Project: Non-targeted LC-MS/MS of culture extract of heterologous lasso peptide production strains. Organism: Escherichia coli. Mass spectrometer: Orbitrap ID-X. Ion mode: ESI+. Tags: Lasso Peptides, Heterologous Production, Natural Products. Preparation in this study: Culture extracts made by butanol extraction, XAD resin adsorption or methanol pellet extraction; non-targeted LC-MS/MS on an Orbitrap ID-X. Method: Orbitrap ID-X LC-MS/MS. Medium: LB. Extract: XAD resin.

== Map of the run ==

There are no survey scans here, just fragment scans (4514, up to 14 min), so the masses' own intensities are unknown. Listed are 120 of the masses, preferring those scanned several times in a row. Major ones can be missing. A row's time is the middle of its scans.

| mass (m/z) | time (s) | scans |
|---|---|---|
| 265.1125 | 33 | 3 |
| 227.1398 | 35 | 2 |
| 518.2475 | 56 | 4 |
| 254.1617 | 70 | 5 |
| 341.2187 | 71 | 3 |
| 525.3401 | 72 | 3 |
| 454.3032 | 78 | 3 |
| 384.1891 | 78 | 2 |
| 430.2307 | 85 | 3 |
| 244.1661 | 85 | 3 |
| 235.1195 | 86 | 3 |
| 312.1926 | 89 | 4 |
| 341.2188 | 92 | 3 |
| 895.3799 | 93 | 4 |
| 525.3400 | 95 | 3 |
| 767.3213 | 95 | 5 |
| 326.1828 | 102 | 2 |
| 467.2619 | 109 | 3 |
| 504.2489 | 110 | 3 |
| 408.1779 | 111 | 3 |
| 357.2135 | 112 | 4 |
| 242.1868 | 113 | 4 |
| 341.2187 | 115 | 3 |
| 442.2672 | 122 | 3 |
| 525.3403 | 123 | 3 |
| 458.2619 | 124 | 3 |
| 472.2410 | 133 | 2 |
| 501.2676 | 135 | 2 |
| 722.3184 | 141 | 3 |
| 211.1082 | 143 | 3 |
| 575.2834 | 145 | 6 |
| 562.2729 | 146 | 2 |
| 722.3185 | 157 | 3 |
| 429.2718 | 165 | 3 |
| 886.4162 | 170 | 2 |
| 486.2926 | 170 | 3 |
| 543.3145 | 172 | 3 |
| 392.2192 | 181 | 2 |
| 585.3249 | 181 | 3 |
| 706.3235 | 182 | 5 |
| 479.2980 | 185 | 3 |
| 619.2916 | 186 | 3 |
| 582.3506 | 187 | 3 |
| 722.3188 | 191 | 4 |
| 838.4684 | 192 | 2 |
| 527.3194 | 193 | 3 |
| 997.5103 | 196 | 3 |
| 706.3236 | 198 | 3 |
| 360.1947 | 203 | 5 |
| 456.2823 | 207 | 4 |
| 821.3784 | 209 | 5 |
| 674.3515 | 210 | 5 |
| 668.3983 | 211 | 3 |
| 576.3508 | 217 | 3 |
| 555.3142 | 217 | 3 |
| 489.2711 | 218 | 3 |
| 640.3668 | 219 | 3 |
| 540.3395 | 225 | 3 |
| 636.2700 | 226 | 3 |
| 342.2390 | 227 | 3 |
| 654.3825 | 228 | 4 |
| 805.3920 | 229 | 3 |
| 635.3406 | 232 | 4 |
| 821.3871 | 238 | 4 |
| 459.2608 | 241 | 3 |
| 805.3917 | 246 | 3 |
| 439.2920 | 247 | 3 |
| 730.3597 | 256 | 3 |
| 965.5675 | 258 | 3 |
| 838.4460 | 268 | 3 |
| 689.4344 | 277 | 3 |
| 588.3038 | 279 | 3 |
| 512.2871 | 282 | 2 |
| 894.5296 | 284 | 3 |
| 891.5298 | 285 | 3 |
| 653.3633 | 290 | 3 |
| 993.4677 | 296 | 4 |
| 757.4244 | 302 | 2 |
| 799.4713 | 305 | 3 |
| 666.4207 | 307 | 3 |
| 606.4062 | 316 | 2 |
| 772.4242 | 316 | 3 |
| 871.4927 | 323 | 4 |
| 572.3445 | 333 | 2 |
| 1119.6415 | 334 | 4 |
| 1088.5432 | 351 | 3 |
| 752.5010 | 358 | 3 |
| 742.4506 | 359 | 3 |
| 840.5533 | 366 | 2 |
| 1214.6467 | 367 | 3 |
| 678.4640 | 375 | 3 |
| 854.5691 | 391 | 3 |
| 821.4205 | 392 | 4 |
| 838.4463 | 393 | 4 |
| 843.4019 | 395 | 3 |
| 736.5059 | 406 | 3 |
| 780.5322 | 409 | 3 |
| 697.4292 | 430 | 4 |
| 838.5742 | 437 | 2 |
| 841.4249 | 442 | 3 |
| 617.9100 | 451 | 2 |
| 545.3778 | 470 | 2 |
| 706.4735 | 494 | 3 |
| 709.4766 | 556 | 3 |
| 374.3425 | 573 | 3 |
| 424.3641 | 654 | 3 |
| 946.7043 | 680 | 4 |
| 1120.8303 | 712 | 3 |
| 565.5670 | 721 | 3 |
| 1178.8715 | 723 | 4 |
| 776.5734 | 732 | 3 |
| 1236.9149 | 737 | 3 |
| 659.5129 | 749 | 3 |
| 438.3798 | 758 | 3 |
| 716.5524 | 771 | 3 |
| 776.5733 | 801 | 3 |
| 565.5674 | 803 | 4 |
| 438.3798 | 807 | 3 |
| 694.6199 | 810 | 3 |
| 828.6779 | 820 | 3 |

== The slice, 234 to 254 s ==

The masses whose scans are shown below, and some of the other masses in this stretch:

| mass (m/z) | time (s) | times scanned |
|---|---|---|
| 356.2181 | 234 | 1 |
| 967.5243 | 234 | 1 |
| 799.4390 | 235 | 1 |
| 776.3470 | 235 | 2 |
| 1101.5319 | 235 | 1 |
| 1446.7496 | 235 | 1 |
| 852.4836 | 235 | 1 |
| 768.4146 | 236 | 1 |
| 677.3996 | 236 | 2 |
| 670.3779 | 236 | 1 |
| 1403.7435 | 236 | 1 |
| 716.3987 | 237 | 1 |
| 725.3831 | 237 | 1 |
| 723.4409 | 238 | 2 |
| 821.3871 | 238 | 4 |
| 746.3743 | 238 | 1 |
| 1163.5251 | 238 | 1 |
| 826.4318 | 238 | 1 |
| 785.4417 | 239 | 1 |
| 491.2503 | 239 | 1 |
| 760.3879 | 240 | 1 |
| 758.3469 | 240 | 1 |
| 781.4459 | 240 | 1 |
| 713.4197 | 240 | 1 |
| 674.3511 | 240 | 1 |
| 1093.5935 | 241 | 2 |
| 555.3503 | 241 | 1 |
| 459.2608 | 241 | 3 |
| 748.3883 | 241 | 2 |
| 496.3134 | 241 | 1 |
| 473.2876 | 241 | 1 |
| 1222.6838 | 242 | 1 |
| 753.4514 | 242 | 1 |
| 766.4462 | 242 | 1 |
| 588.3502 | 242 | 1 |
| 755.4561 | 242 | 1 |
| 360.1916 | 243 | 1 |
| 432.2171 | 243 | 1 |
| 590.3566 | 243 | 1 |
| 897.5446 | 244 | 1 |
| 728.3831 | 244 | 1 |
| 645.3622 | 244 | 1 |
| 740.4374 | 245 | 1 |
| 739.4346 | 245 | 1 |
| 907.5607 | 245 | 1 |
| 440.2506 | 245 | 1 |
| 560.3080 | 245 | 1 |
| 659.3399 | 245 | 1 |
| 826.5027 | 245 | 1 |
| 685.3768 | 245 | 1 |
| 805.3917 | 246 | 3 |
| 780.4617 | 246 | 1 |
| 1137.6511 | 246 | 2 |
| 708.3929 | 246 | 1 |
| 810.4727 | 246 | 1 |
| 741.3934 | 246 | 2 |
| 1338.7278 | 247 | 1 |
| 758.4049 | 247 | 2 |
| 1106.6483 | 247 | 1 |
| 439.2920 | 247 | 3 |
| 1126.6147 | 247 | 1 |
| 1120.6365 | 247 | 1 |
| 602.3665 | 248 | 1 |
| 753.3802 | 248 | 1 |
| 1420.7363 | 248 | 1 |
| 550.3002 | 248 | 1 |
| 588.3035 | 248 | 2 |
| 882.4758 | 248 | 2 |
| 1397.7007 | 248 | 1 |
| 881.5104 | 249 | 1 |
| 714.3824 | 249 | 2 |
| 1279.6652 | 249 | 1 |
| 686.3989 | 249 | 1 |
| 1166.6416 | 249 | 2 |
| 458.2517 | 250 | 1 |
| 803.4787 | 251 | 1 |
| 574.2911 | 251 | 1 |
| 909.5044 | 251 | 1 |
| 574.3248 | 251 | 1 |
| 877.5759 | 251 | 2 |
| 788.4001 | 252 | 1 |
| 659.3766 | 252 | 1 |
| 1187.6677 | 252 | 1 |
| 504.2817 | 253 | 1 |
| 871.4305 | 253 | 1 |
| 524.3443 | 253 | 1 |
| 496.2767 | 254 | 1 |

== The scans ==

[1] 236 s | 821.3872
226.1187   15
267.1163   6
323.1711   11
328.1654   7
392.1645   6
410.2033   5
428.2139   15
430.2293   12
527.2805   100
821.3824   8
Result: Ion C37H57N8O11S+, likely [M+H]+ of C37H56N8O11S; structure open. This scan alone may not settle the call. Confidence 0.70.
Peak assignments:
821.3824 = C37H57N8O11S+ precursor
226.1187 = C10H16N3O3+

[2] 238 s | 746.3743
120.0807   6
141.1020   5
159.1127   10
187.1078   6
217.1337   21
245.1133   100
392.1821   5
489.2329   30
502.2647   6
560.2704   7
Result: By mass alone: 159.1127 C7H15N2O2+, 120.0807 C8H10N+. No confident formula. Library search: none.

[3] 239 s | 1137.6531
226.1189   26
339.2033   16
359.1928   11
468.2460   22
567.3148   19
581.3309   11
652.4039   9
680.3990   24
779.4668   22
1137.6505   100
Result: Ion C52H89N12O16+, likely [2M+H]+ of C26H44N6O8; structure open. Another ion of the same compound would help confirm this. Confidence 0.77.
Peak assignments:
1137.6505 = C52H89N12O16+ precursor
226.1189 = C10H16N3O3+

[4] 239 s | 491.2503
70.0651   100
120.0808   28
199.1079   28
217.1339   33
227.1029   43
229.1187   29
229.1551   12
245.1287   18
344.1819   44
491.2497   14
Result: Ion C24H35N4O7+, likely [M+H]+ of C24H34N4O7; structure open. Confidence 0.99. Likely class: Polypeptides.
Candidates for C24H34N4O7 [M+H]+, with the chance of each:
CC(C)C(NC(=O)C(CCC(=O)O)NC(=O)C1CCCN1C(=O)C(N)Cc1ccccc1)C(=O)O (in silico) 0.23
something else 0.77
Peak assignments:
491.2497 = C24H35N4O7+ precursor
344.1819 = C15H26N3O6+ loss of C9H9NO
245.1287 = C14H17N2O2+
229.1551 = C11H21N2O3+
229.1187 = C10H17N2O4+
227.1029 = C10H15N2O4+
217.1339 = C13H17N2O+
199.1079 = C9H15N2O3+
120.0808 = C8H10N+
70.0651 = C4H8N+

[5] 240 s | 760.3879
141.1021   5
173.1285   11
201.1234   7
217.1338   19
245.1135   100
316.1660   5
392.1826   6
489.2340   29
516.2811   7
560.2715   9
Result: Ion C36H54N7O11+, likely [M+H]+ of C36H53N7O11; structure open. Confidence 0.86. Likely class: Polypeptides. This scan alone may not settle the call.
Peak assignments:
560.2715 = C27H38N5O8+
316.1660 = C17H22N3O3+
245.1135 = C10H17N2O5+
217.1338 = C13H17N2O+
201.1234 = C9H17N2O3+
173.1285 = C8H17N2O2+
141.1021 = C7H13N2O+

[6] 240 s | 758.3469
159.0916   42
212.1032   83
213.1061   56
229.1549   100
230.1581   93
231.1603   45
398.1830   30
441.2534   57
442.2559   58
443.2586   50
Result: Ion C34H48N9O11+, likely [M+H]+ of C34H47N9O11; structure open. Confidence 0.86. Likely class: Polypeptides.
Candidates for C34H47N9O11 [M+H]+, with the chance of each:
CC(C)C(NC(=O)C(CCC(N)=O)NC(=O)C(CC(=O)O)NC(=O)C(Cc1c[nH]c2ccccc12)NC(=O)C1CCCN1C(=O)C(N)CC(N)=O)C(=O)O (in silico) 0.10
something else 0.90
Peak assignments:
441.2534 = C29H33N2O2+
229.1549 = C11H21N2O3+
212.1032 = C9H14N3O3+
159.0916 = C10H11N2+

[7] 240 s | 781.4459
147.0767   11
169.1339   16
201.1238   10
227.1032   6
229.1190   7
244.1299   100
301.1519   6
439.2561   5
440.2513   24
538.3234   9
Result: By mass alone: 169.1339 C9H17N2O+, 147.0767 C5H11N2O3+. No confident formula. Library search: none.

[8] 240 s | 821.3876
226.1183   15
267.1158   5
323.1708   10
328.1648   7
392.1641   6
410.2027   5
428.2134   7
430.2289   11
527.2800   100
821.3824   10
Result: Ion C37H57N8O11S+, likely [M+H]+ of C37H56N8O11S; structure open. This scan alone may not settle the call. Confidence 0.72.
Candidates for C37H56N8O11S [M+H]+, with the chance of each:
CC(C)C(NC(=O)C(CO)NC(=O)C(CCC(N)=O)NC(=O)C1CCCN1C(=O)C1CCCN1C(=O)C(Cc1ccccc1)NC(=O)C(N)CCS(C)=O)C(=O)O (in silico) 0.10
something else 0.90
Peak assignments:
821.3824 = C37H57N8O11S+ precursor
226.1183 = C10H16N3O3+

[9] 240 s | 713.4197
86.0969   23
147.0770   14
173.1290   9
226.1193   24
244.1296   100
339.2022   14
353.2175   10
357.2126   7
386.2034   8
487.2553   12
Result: Ion formula probably C32H57N8O10+. Confidence 0.57.
Peak assignments:
487.2553 = C24H39O10+
226.1193 = C10H16N3O3+
173.1290 = C8H17N2O2+
147.0770 = C5H11N2O3+
86.0969 = C5H12N+

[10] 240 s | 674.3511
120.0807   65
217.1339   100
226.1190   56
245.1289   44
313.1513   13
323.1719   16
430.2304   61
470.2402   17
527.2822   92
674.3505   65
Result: Likely CC(C)C(NC(=O)C(CO)NC(=O)C(CCC(N)=O)NC(=O)C1CCCN1C(=O)C1CCCN1C(=O)C(N)Cc1ccccc1)C(=O)O or a close isomer (C32H47N7O9, [M+H]+). Confidence 0.75. Likely class: Polypeptides.
Peak assignments:
674.3505 = C32H48N7O9+ precursor
527.2822 = C23H39N6O8+ loss of C9H9NO
430.2304 = C18H32N5O7+
323.1719 = C15H23N4O4+
313.1513 = C13H21N4O5+
245.1289 = C14H17N2O2+
226.1190 = C10H16N3O3+
217.1339 = C13H17N2O+
120.0807 = C8H10N+

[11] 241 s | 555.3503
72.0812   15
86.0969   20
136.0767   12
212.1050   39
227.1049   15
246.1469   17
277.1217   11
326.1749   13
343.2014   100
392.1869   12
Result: By mass alone: 86.0969 C5H12N+, 72.0812 C4H10N+. Possible markers: 86.0969 (leucine or isoleucine immonium). No confident formula. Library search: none.

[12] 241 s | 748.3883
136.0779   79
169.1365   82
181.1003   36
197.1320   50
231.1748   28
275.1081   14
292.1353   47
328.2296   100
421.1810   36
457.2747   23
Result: Tentatively CC(C)CC(NC(=O)C(NC(=O)C1CCCN1C(=O)C(CCC(=O)O)NC(=O)C(CCC(N)=O)NC(=O)C(N)Cc1ccc(O)cc1)C(C)C)C(=O)O or a related isomer (C35H53N7O11, [M+H]+). Confidence 0.51. Likely class: Carboxylic acids and derivatives. This scan alone may not settle the call.
Candidates for C35H53N7O11 [M+H]+, with the chance of each:
CC(C)CC(NC(=O)C(NC(=O)C1CCCN1C(=O)C(CCC(=O)O)NC(=O)C(CCC(N)=O)NC(=O)C(N)Cc1ccc(O)cc1)C(C)C)C(=O)O 0.30
something else 0.70
Peak assignments:
421.1810 = C17H29N2O10+
328.2296 = C10H30N7O5+
292.1353 = C8H18N7O5+
231.1748 = C16H23O+
197.1320 = C15H17+
181.1003 = C14H13+

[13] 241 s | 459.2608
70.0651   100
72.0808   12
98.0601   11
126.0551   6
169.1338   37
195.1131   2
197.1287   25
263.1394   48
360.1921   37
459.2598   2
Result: Ion C24H35N4O5+, likely [M+H]+ of C24H34N4O5; structure open. Confidence 0.99. Likely class: Polypeptides.
Candidates for C24H34N4O5 [M+H]+, with the chance of each:
CC(C)C(N)C(=O)N1CCCC1C(=O)N1CCCC1C(=O)NC(Cc1ccccc1)C(=O)O (in silico) 0.22
something else 0.78
Peak assignments:
459.2598 = C24H35N4O5+ precursor
360.1921 = C19H26N3O4+ loss of C5H9NO
263.1394 = C14H19N2O3+ loss of C10H16N2O2
197.1287 = C10H17N2O2+
169.1338 = C9H17N2O+
126.0551 = C6H8NO2+
98.0601 = C5H8NO+
72.0808 = C4H10N+
70.0651 = C4H8N+

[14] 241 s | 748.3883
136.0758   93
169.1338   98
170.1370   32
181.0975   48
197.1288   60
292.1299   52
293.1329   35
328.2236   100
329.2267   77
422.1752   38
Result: Tentatively CC(C)CC(NC(=O)C(NC(=O)C1CCCN1C(=O)C(CCC(=O)O)NC(=O)C(CCC(N)=O)NC(=O)C(N)Cc1ccc(O)cc1)C(C)C)C(=O)O or a related isomer (C35H53N7O11, [M+H]+). Confidence 0.51. Likely class: Carboxylic acids and derivatives.
Peak assignments:
422.1752 = C14H26N6O9+•
329.2267 = C25H29+
293.1329 = C23H17+
197.1288 = C10H17N2O2+
181.0975 = C9H13N2O2+
169.1338 = C9H17N2O+
136.0758 = C8H10NO+

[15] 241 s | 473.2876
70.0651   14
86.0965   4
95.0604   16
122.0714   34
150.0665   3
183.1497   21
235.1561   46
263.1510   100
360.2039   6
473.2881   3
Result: By mass alone: 122.0714 C6H8N3+, 95.0604 C5H7N2+, 70.0651 C4H8N+. Candidate ion formulas, none certain: C24H37N6O4+ 0.13. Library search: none.

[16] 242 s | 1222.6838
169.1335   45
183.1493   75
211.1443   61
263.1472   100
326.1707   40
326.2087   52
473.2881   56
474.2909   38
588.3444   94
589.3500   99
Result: No confident formula. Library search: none.

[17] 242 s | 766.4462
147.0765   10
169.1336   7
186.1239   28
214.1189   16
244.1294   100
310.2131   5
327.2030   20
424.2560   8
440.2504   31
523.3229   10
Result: Ion C35H60N9O10+, likely [M+H]+ of C35H59N9O10; structure open. Confidence 0.82.
Peak assignments:
310.2131 = C16H28N3O3+
244.1294 = C10H18N3O4+
214.1189 = C9H16N3O3+
186.1239 = C8H16N3O2+
169.1336 = C9H17N2O+
147.0765 = C5H11N2O3+

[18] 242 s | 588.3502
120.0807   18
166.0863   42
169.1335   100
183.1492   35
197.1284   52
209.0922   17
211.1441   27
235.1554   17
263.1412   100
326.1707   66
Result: Ion formula probably C29H46N7O6+. Confidence 0.53.
Peak assignments:
326.1707 = C15H24N3O5+
263.1412 = C17H17N3+•
235.1554 = C12H19N4O+
211.1441 = C11H19N2O2+
209.0922 = C10H13N2O3+
197.1284 = C10H17N2O2+
183.1492 = C10H19N2O+
169.1335 = C9H17N2O+
166.0863 = C9H12NO2+
120.0807 = C8H10N+

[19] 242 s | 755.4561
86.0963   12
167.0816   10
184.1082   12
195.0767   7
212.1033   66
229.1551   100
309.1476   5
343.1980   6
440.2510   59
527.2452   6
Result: By mass alone: 167.0816 C8H11N2O2+, 86.0963 C5H12N+. No confident formula. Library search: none.

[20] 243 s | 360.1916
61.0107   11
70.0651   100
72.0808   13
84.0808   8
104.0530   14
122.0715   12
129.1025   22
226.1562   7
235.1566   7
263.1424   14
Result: By mass alone: 129.1025 C6H13N2O+, 122.0715 C6H8N3+, 84.0808 C5H10N+, 72.0808 C4H10N+, 70.0651 C4H8N+. Possible markers: 70.0651 (proline immonium). No confident formula. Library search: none.

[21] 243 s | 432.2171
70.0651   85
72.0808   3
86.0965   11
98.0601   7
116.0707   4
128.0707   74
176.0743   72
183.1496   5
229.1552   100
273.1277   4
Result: Ion C19H34N3O6S+, likely [M+H]+ of C19H33N3O6S; structure open. Confidence 1.00. Likely class: Carboxylic acids and derivatives.
Peak assignments:
229.1552 = C11H21N2O3+
183.1496 = C10H19N2O+
176.0743 = C7H14NO2S+
128.0707 = C6H10NO2+
98.0601 = C5H8NO+
86.0965 = C5H12N+
70.0651 = C4H8N+

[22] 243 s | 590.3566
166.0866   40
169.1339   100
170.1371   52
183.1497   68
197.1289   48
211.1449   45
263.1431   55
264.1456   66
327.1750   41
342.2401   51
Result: By mass alone: 169.1339 C9H17N2O+. No confident formula. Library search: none.

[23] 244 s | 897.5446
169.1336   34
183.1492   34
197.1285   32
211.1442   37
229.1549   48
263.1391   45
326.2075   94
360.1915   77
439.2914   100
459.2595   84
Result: By mass alone: 169.1336 C9H17N2O+. No confident formula. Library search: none.

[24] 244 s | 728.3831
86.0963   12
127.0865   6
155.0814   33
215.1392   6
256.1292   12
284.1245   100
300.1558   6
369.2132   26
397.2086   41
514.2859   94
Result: Ion formula probably C32H54N7O12+. Another ion of the same compound would help confirm this. Confidence 0.55.
Peak assignments:
256.1292 = C11H18N3O4+
215.1392 = C10H19N2O3+
155.0814 = C7H11N2O2+
127.0865 = C6H11N2O+
86.0963 = C5H12N+

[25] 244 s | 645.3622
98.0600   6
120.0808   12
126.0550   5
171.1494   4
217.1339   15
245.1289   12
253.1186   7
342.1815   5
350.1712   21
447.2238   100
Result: Ion C32H49N6O8+, likely [M+H]+ of C32H48N6O8; structure open. Confidence 0.98. Likely class: Polypeptides.
Candidates for C32H48N6O8 [M+H]+, with the chance of each:
CC(C)C(N)C(=O)NC(C(=O)N1CCCC1C(=O)N1CCCC1C(=O)NC(Cc1ccccc1)C(=O)NC(CO)C(=O)O)C(C)C (in silico) 0.09
CCC(N)C(=O)NC(C(=O)N1CCCC1C(=O)N1CCCC1C(=O)NC(Cc1ccccc1)C(=O)NC(CO)C(=O)O)C(C)CC (in silico) 0.05
something else 0.86
Peak assignments:
447.2238 = C22H31N4O6+ loss of C10H18N2O2
350.1712 = C17H24N3O5+
342.1815 = C19H24N3O3+
253.1186 = C12H17N2O4+
245.1289 = C14H17N2O2+
217.1339 = C13H17N2O+
171.1494 = C9H19N2O+
126.0550 = C6H8NO2+
120.0808 = C8H10N+
98.0600 = C5H8NO+

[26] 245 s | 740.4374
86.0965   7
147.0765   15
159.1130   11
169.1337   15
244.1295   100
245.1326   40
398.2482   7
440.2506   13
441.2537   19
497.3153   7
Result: Ion formula probably C34H59N8O10+. The selected precursor is its M+1 isotope peak. Confidence 0.67.

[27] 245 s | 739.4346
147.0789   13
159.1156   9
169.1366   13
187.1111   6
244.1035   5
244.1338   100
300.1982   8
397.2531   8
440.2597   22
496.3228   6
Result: Ion C34H59N8O10+, likely [M+H]+ of C34H58N8O10; structure open. Confidence 0.93.
Peak assignments:
440.2597 = C18H38N3O9+
300.1982 = C8H26N7O5+
244.1338 = C15H18NO2+
187.1111 = C13H15O+
147.0789 = C8H9N3+•

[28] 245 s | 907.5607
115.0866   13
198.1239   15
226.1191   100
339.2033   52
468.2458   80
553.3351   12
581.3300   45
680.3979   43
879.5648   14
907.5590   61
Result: Ion C43H75N10O11+, likely [M+H]+ of C43H74N10O11; structure open. Confidence 0.78. Likely class: Carboxylic acids and derivatives.
Peak assignments:
907.5590 = C43H75N10O11+ precursor
879.5648 = C42H75N10O10+ loss of CO
226.1191 = C10H16N3O3+
198.1239 = C9H16N3O2+
115.0866 = C5H11N2O+

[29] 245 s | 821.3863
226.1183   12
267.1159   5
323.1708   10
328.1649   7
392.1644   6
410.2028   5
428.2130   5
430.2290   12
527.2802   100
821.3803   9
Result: Ion C37H57N8O11S+, likely [M+H]+ of C37H56N8O11S; structure open. This scan alone may not settle the call. Confidence 0.72.
Candidates for C37H56N8O11S [M+H]+, with the chance of each:
CC(C)C(NC(=O)C(CO)NC(=O)C(CCC(N)=O)NC(=O)C1CCCN1C(=O)C1CCCN1C(=O)C(Cc1ccccc1)NC(=O)C(N)CCS(C)=O)C(=O)O (in silico) 0.10
something else 0.90
Peak assignments:
821.3803 = C37H57N8O11S+ precursor
226.1183 = C10H16N3O3+

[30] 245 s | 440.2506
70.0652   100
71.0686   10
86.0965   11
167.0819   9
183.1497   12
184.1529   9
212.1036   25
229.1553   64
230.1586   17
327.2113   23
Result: Ion C20H34N5O6+, likely [M+H]+ of C20H33N5O6; structure open. Confidence 0.90. Likely class: Polypeptides. This scan alone may not settle the call.
Peak assignments:
229.1553 = C11H21N2O3+
212.1036 = C9H14N3O3+
183.1497 = C10H19N2O+
167.0819 = C8H11N2O2+
86.0965 = C5H12N+
70.0652 = C4H8N+

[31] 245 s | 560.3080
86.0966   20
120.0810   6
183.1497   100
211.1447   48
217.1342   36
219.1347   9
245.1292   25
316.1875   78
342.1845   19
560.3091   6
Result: Ion C28H42N5O7+, likely [M+H]+ of C28H41N5O7; structure open. Confidence 0.99. Likely class: Polypeptides.
Candidates for C28H41N5O7 [M+H]+, with the chance of each:
CCC(C)C(NC(=O)C1CCCN1C(=O)C(Cc1ccccc1)NC(=O)C1CCCN1)C(=O)NC(CO)C(=O)O (in silico) 0.13
something else 0.87
Peak assignments:
560.3091 = C28H42N5O7+ precursor
316.1875 = C14H26N3O5+
245.1292 = C14H17N2O2+
219.1347 = C9H19N2O4+
217.1342 = C13H17N2O+
211.1447 = C11H19N2O2+
183.1497 = C10H19N2O+
120.0810 = C8H10N+
86.0966 = C5H12N+

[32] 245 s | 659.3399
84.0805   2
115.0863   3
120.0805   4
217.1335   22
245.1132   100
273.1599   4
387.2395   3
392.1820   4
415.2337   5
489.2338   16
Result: Likely CC(NC(=O)C(N)C(C)C)C(=O)N1CCCC1C(=O)NC(Cc1ccccc1)C(=O)N1CCCC1C(=O)NC(CCC(=O)O)C(=O)O or a close isomer (C32H46N6O9, [M+H]+). Confidence 0.79. Likely class: Carboxylic acids and derivatives.
Peak assignments:
489.2338 = C24H33N4O7+ loss of C8H14N2O2
392.1820 = C19H26N3O6+
245.1132 = C10H17N2O5+
217.1335 = C13H17N2O+

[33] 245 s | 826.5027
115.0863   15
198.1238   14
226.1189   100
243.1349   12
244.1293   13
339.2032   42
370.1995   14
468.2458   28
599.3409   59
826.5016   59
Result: Ion C38H68N9O11+, likely [M+H]+ of C38H67N9O11; structure open. Confidence 0.93. Likely class: Carboxylic acids and derivatives.
Peak assignments:
826.5016 = C38H68N9O11+ precursor
370.1995 = C18H24N7O2+
244.1293 = C10H18N3O4+
226.1189 = C10H16N3O3+
198.1238 = C9H16N3O2+
115.0863 = C5H11N2O+

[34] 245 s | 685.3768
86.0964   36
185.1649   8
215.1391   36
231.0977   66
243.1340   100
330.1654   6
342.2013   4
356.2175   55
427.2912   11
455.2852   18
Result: Ion C31H53N6O11+, likely [M+H]+ of C31H52N6O11; structure open. Confidence 0.84. Likely class: Carboxylic acids and derivatives.
Peak assignments:
356.2175 = C17H30N3O5+
330.1654 = C14H24N3O6+
243.1340 = C11H19N2O4+
231.0977 = C9H15N2O5+
215.1391 = C10H19N2O3+
185.1649 = C10H21N2O+
86.0964 = C5H12N+

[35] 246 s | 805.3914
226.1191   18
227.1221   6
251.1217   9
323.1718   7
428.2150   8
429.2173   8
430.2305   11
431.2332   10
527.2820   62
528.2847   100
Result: Ion C37H57N8O10S+, likely [M+H]+ of C37H56N8O10S; structure open. This scan alone may not settle the call. Confidence 0.86.
Candidates for C37H56N8O10S [M+H]+, with the chance of each:
CSCCC(N)C(=O)NC(Cc1ccccc1)C(=O)N1CCCC1C(=O)N1CCCC1C(=O)NC(CCC(N)=O)C(=O)NC(CO)C(=O)NC(C(=O)O)C(C)C (in silico) 0.15
something else 0.85
Peak assignments:
226.1191 = C10H16N3O3+

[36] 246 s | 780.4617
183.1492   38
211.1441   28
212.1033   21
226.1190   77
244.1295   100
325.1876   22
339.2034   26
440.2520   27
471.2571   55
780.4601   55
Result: Ion formula probably C36H62N9O10+. Another ion of the same compound would help confirm this. Confidence 0.76.
Peak assignments:
780.4601 = C36H62N9O10+ precursor
244.1295 = C10H18N3O4+
226.1190 = C10H16N3O3+
212.1033 = C9H14N3O3+
211.1441 = C11H19N2O2+
183.1492 = C10H19N2O+

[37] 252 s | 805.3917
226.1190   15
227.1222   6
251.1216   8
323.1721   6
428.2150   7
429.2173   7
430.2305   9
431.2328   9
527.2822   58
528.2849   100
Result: Ion C37H57N8O10S+, likely [M+H]+ of C37H56N8O10S; structure open. This scan alone may not settle the call. Confidence 0.84.
Candidates for C37H56N8O10S [M+H]+, with the chance of each:
CSCCC(N)C(=O)NC(Cc1ccccc1)C(=O)N1CCCC1C(=O)N1CCCC1C(=O)NC(CCC(N)=O)C(=O)NC(CO)C(=O)NC(C(=O)O)C(C)C (in silico) 0.15
something else 0.85
Peak assignments:
226.1190 = C10H16N3O3+

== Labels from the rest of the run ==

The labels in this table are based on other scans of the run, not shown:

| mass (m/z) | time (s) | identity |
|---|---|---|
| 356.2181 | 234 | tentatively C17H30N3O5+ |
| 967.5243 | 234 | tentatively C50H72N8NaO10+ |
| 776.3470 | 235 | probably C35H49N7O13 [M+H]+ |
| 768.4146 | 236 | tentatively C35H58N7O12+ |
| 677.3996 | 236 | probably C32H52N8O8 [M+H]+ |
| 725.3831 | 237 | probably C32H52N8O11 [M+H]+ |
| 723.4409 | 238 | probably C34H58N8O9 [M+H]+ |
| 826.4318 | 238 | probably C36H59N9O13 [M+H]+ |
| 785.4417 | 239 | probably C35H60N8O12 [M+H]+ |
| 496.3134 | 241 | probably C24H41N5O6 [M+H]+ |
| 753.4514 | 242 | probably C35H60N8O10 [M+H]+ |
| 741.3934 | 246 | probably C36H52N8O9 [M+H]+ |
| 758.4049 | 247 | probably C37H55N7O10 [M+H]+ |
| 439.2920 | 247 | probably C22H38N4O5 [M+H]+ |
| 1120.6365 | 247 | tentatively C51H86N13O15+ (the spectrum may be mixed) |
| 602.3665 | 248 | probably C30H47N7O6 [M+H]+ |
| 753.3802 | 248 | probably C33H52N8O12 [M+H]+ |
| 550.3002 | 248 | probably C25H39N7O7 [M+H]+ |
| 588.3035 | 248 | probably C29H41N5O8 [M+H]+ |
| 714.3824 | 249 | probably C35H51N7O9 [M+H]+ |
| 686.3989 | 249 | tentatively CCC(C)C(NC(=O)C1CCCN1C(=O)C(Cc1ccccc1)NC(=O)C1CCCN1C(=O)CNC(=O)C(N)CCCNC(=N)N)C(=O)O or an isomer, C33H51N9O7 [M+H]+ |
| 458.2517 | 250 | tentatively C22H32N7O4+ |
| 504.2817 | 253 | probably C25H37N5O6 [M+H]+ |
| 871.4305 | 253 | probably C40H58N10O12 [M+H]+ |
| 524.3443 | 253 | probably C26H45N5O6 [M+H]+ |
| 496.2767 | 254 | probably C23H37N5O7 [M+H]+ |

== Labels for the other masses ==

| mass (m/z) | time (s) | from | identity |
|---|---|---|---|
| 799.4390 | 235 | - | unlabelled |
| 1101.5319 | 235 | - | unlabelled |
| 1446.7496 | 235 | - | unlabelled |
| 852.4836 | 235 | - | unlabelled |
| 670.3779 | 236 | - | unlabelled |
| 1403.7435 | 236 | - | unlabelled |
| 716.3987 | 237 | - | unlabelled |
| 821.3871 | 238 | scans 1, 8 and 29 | probably C37H56N8O11S [M+H]+ |
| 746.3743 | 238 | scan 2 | unlabelled |
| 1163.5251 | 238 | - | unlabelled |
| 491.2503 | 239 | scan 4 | probably C24H34N4O7 [M+H]+ |
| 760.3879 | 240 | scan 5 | probably C36H53N7O11 [M+H]+ |
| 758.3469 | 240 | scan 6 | probably C34H47N9O11 [M+H]+ |
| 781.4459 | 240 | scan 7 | unlabelled |
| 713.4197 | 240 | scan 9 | tentatively C32H57N8O10+ |
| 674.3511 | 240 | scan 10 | likely CC(C)C(NC(=O)C(CO)NC(=O)C(CCC(N)=O)NC(=O)C1CCCN1C(=O)C1CCCN1C(=O)C(N)Cc1ccccc1)C(=O)O or an isomer, C32H47N7O9 [M+H]+ |
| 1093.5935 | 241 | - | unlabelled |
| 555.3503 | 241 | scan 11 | unlabelled |
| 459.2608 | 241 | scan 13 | probably C24H34N4O5 [M+H]+ |
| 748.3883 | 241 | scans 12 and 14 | tentatively CC(C)CC(NC(=O)C(NC(=O)C1CCCN1C(=O)C(CCC(=O)O)NC(=O)C(CCC(N)=O)NC(=O)C(N)Cc1ccc(O)cc1)C(C)C)C(=O)O or an isomer, C35H53N7O11 [M+H]+ |
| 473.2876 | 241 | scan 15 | unlabelled |
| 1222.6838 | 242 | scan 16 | unlabelled |
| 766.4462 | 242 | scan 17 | probably C35H59N9O10 [M+H]+ |
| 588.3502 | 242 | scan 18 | tentatively C29H46N7O6+ |
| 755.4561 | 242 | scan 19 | unlabelled |
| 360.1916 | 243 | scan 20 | unlabelled |
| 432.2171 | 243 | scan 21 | probably C19H33N3O6S [M+H]+ |
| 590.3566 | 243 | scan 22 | unlabelled |
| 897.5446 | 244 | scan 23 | unlabelled |
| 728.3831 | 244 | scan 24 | tentatively C32H54N7O12+ |
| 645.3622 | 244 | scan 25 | probably C32H48N6O8 [M+H]+ |
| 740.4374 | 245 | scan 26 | perhaps an isotope peak of C34H59N8O10+ |
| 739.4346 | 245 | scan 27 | probably C34H58N8O10 [M+H]+ |
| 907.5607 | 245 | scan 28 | probably C43H74N10O11 [M+H]+ |
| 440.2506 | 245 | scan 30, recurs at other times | probably C20H33N5O6 [M+H]+ (perhaps background, or a peak's tail) |
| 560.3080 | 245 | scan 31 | probably C28H41N5O7 [M+H]+ |
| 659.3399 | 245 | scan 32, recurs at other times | likely CC(NC(=O)C(N)C(C)C)C(=O)N1CCCC1C(=O)NC(Cc1ccccc1)C(=O)N1CCCC1C(=O)NC(CCC(=O)O)C(=O)O or an isomer, C32H46N6O9 [M+H]+ (perhaps background, or a peak's tail) |
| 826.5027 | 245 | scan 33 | probably C38H67N9O11 [M+H]+ |
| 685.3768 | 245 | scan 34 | probably C31H52N6O11 [M+H]+ |
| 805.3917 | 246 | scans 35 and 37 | probably C37H56N8O10S [M+H]+ |
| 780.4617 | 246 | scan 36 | tentatively C36H62N9O10+ |
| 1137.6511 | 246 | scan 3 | probably C26H44N6O8 [2M+H]+ |
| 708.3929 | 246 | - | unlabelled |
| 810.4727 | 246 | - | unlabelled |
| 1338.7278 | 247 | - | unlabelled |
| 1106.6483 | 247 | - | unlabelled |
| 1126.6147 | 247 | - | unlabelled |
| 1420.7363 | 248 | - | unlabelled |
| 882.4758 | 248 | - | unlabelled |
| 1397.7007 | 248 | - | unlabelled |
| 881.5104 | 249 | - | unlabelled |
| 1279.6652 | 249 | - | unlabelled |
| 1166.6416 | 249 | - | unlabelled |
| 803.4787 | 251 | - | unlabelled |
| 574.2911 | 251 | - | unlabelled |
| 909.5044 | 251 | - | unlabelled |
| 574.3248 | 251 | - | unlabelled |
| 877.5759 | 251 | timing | probably [2M+H]+ of the molecule that gives 439.2920 (C22H38N4O5) |
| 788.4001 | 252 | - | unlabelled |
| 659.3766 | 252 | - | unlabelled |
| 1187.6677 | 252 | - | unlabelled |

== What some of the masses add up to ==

- At 247 s, 2 masses probably come from one molecule, C22H38N4O5: 439.2920 [M+H]+ and 877.5759 [2M+H]+.